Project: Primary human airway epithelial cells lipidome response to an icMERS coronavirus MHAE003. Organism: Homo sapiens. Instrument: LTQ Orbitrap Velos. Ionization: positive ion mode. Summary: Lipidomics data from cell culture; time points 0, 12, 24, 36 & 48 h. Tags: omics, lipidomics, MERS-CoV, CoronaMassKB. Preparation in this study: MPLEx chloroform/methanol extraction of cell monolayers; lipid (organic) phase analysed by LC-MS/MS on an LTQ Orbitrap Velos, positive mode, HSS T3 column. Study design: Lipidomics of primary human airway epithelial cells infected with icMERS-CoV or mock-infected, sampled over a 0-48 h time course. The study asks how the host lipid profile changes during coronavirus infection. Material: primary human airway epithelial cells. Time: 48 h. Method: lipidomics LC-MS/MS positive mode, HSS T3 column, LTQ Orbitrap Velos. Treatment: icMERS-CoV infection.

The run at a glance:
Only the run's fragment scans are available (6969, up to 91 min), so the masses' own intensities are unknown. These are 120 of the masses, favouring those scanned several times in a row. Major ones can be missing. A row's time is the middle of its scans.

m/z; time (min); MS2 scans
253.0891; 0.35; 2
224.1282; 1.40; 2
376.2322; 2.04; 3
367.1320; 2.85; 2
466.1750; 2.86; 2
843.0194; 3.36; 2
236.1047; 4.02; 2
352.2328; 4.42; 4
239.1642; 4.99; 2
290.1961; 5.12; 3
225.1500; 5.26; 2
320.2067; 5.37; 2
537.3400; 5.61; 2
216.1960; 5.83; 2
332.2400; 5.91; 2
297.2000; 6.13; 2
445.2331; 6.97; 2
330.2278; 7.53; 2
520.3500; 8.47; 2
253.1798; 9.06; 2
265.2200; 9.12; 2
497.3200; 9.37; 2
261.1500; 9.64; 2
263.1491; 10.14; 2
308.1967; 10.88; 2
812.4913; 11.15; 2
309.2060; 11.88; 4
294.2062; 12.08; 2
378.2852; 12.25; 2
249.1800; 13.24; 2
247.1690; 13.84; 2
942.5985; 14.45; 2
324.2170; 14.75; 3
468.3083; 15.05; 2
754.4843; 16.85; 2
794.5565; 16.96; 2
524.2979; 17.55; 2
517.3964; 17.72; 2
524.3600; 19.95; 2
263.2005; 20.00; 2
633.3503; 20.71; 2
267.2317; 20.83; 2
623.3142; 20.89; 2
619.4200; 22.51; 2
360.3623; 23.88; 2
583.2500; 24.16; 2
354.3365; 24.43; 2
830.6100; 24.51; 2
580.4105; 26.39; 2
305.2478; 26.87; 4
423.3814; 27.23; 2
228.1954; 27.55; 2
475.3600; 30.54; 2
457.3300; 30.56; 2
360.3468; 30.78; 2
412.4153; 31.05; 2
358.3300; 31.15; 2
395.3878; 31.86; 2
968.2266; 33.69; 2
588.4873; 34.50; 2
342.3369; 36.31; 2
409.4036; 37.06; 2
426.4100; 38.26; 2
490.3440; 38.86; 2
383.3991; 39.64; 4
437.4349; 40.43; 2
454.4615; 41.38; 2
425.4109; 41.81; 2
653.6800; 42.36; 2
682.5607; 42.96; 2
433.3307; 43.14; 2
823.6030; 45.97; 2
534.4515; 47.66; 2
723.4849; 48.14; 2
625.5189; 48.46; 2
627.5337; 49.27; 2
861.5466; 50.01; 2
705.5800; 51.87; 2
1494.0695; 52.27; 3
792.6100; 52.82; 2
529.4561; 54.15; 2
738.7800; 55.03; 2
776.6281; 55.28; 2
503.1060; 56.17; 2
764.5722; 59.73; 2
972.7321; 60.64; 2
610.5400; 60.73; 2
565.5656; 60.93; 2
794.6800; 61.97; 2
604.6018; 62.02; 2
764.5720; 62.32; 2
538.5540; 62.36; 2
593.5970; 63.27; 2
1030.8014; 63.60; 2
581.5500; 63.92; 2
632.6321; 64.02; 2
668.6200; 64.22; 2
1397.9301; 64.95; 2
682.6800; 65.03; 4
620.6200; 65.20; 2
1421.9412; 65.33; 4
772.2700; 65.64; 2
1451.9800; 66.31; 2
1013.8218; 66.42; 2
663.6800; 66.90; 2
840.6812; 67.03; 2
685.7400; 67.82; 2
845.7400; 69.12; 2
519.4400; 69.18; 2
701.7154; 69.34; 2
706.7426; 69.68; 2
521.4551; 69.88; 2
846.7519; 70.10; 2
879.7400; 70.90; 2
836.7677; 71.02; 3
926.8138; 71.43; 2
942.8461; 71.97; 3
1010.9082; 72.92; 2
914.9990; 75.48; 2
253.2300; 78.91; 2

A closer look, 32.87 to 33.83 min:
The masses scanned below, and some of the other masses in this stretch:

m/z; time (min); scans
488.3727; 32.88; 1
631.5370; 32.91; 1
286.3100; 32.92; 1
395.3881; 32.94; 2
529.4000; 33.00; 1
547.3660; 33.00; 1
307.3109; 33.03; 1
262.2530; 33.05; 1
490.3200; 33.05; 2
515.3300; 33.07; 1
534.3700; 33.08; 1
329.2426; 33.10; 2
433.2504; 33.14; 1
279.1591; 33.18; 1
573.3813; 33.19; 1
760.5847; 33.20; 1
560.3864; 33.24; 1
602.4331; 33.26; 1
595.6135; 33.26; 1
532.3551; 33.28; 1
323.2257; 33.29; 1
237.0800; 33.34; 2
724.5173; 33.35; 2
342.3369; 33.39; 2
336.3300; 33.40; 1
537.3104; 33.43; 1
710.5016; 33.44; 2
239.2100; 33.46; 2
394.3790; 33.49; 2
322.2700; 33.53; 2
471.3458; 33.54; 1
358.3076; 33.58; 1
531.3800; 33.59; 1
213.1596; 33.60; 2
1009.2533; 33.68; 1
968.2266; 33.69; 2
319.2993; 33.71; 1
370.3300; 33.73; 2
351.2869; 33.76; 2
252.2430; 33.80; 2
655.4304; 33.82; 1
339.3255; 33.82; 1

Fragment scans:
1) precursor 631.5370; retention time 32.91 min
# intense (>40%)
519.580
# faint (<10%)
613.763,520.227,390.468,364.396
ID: Reads as inorganic or metal-containing ion.

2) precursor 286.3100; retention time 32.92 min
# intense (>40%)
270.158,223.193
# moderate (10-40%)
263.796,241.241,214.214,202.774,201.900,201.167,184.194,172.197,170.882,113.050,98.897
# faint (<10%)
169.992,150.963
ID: Tentative composition C18H40NO+. Much of the strong signal is not assigned to this ion.

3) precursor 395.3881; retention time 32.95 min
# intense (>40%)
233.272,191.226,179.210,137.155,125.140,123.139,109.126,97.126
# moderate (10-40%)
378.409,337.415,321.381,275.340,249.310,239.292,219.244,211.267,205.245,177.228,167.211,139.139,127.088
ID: Ion formula C26H51O2+; adduct and structure open. This scan alone may not settle the call. Much of the strong signal is not assigned to this ion.

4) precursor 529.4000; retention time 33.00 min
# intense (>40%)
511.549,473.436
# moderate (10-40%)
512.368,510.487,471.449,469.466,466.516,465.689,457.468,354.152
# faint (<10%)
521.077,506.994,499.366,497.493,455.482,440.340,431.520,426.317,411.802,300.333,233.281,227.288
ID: Tentative composition C32H53N2O4+. Another ion of the same compound would help confirm this. Much of the strong signal is not assigned to this ion.

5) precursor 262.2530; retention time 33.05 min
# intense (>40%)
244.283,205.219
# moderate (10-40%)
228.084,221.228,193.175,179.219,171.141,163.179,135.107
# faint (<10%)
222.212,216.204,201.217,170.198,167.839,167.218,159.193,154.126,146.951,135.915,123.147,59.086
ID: Tentative composition C18H32N+. This scan alone may not settle the call. Much of the strong signal is not assigned to this ion.

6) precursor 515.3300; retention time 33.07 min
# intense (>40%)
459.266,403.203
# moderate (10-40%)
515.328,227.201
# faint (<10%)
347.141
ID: C31H48O4P+; most likely C31H47O4P as [M+H]+. No structure assigned. This scan alone may not settle the call.
Peaks: 347.141 C19H24O4P+ (C12H24 lost) | 403.203 C23H32O4P+ (C8H16 lost) | 459.266 C27H40O4P+ (C4H8 lost) | 515.328 precursor

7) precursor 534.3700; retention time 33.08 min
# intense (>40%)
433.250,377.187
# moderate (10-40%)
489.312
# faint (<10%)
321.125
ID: Precursor loses C2H7N to 489.312. Candidate ion formulas, none certain: C31H53NO4P+ 0.36. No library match.

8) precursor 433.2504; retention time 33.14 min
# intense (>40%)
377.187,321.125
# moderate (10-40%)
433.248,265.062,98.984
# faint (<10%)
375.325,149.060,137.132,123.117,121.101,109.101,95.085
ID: C25H38O4P+; most likely C25H37O4P as [M+H]+. No structure assigned.
Peaks: 98.984 H4O4P+ | 109.101 C8H13+ | 265.062 C13H14O4P+ (C12H24 lost) | 321.125 C17H22O4P+ (C8H16 lost) | 377.187 C21H30O4P+ (C4H8 lost) | 433.248 precursor

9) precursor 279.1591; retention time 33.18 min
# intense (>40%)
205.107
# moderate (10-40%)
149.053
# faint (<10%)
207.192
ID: Ion formula C16H23O4+; adduct and structure open. This scan alone may not settle the call. Much of the strong signal is not assigned to this ion.

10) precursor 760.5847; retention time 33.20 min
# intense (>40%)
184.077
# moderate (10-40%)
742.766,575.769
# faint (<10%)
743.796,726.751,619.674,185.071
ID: Ion formula C42H83NO8P+; adduct and structure open. This scan alone may not settle the call.

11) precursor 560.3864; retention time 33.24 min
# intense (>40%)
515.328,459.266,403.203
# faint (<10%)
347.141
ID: Precursor loses C2H7N to 515.328. Candidate ion formulas, none certain: C33H55NO4P+ 0.16. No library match.

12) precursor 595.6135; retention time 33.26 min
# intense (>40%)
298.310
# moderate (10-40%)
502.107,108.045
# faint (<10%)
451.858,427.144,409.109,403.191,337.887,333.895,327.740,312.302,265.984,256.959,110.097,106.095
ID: Tentative composition C38H79N2O2+. This scan alone may not settle the call.
Peaks: 298.310 C19H40NO+

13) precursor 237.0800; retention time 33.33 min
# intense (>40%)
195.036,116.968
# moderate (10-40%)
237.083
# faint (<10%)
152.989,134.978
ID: Tentative composition C10H13N4OS+. This scan alone may not settle the call. Much of the strong signal is not assigned to this ion.

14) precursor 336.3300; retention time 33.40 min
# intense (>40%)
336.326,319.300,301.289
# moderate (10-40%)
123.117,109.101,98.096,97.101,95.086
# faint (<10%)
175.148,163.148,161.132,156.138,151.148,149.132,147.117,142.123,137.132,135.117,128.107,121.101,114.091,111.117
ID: Fragments with one fitting formula: 135.117 C10H15+, 128.107 C7H14NO+, 123.117 C9H15+, 121.101 C9H13+, 114.091 C6H12NO+, 111.117 C8H15+, 109.101 C8H13+, 98.096 C6H12N+, 97.101 C7H13+, 95.086 C7H11+. No confident formula. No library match.

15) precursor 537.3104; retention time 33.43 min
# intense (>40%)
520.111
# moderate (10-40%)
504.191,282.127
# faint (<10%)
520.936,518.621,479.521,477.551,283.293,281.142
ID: Reads as siloxane background ion. This scan alone may not settle the call.

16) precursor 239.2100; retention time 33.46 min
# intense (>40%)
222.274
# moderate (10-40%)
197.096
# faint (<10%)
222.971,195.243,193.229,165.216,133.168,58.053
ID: Ion formula C14H27N2O+; adduct and structure open. This scan alone may not settle the call. Much of the strong signal is not assigned to this ion.

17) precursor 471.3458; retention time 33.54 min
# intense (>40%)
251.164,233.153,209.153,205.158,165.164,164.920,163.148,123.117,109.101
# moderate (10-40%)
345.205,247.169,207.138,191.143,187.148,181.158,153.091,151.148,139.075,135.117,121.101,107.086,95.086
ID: C30H47O4+; most likely C30H46O4 as [M+H]+. No structure assigned.
Peaks: 95.086 C7H11+ | 107.086 C8H11+ | 109.101 C8H13+ | 121.101 C9H13+ | 123.117 C9H15+ | 135.117 C10H15+ | 139.075 C8H11O2+ | 151.148 C11H19+ | 153.091 C9H13O2+ | 163.148 C12H19+ | 165.164 C12H21+ | 181.158 C12H21O+ | 187.148 C14H19+ | 191.143 C13H19O+ | 205.158 C14H21O+ | 207.138 C13H19O2+ | 209.153 C13H21O2+ | 233.153 C15H21O2+ | 247.169 C16H23O2+ | 251.164 C15H23O3+ | 345.205 C21H29O4+ (C9H18 lost)

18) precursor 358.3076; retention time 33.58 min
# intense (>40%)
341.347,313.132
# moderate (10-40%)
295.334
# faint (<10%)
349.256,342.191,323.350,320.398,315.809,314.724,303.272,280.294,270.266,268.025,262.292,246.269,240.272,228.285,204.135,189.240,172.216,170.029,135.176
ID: Tentative composition C22H41NNaO+. Another ion of the same compound would help confirm this.

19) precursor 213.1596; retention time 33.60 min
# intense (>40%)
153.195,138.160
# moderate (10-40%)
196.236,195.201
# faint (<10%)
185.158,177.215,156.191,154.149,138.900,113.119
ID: Ion formula C11H21N2O2+; adduct and structure open. This scan alone may not settle the call. Much of the strong signal is not assigned to this ion.

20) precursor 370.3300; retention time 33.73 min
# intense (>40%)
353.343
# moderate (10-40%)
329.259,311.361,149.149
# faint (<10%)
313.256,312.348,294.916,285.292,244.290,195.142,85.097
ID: Ion formula C22H44NO3+; adduct and structure open. This scan alone may not settle the call. Much of the strong signal is not assigned to this ion.

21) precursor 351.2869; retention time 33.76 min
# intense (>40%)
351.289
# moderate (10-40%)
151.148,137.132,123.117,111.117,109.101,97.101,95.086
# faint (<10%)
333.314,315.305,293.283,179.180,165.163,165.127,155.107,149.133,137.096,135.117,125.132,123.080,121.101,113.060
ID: Fragments with one fitting formula: 165.163 C12H21+, 151.148 C11H19+, 149.133 C11H17+, 137.132 C10H17+, 137.096 C9H13O+, 135.117 C10H15+, 125.132 C9H17+, 123.117 C9H15+, 121.101 C9H13+, 111.117 C8H15+, 109.101 C8H13+, 97.101 C7H13+, 95.086 C7H11+. Candidate ion formulas, none certain: C22H39O3+ 0.38. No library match. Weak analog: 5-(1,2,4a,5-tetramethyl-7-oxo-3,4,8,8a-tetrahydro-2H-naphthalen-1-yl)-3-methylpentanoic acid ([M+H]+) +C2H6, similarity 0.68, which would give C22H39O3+.

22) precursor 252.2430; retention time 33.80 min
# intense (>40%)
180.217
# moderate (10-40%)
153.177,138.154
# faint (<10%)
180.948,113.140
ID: Ion formula C15H30N3+; adduct and structure open. This scan alone may not settle the call. Much of the strong signal is not assigned to this ion.

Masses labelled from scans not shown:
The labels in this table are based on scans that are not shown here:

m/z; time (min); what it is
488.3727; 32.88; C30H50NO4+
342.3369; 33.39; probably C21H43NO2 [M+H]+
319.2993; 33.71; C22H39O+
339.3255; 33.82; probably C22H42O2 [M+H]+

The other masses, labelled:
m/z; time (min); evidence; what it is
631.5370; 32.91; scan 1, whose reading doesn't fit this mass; unknown
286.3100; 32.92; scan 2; tentatively C18H40NO+ (the spectrum may be mixed)
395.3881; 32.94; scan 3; probably C26H51O2+ (the spectrum may be mixed)
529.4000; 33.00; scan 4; tentatively C32H53N2O4+ (the spectrum may be mixed)
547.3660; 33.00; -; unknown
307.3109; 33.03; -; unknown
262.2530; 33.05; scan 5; tentatively C18H32N+ (the spectrum may be mixed)
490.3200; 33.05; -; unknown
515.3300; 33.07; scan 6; probably C31H47O4P [M+H]+
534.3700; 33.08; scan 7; unknown
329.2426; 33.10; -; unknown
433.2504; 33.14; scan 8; probably C25H37O4P [M+H]+
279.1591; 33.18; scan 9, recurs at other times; probably C16H23O4+ (the spectrum may be mixed) (perhaps background, or a peak's tail)
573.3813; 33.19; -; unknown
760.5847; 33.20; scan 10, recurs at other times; probably C42H83NO8P+ (perhaps background, or a peak's tail)
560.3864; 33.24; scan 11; unknown
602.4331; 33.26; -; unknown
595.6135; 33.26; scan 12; tentatively C38H79N2O2+
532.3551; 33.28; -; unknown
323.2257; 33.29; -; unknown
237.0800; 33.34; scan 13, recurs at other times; tentatively C10H13N4OS+ (the spectrum may be mixed) (perhaps background, or a peak's tail)
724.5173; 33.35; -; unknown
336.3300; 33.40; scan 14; unknown
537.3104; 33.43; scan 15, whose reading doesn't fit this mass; unknown
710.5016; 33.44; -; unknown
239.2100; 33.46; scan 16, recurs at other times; probably C14H27N2O+ (the spectrum may be mixed) (perhaps background, or a peak's tail)
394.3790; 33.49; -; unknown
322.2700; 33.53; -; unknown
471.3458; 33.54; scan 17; probably C30H46O4 [M+H]+
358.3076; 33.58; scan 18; tentatively C22H41NNaO+
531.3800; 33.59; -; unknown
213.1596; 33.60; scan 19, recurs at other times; probably C11H21N2O2+ (the spectrum may be mixed) (perhaps background, or a peak's tail)
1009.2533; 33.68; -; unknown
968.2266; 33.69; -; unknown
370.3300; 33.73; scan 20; probably C22H44NO3+ (the spectrum may be mixed)
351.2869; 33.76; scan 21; unknown
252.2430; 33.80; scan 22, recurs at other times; probably C15H30N3+ (the spectrum may be mixed) (perhaps background, or a peak's tail)
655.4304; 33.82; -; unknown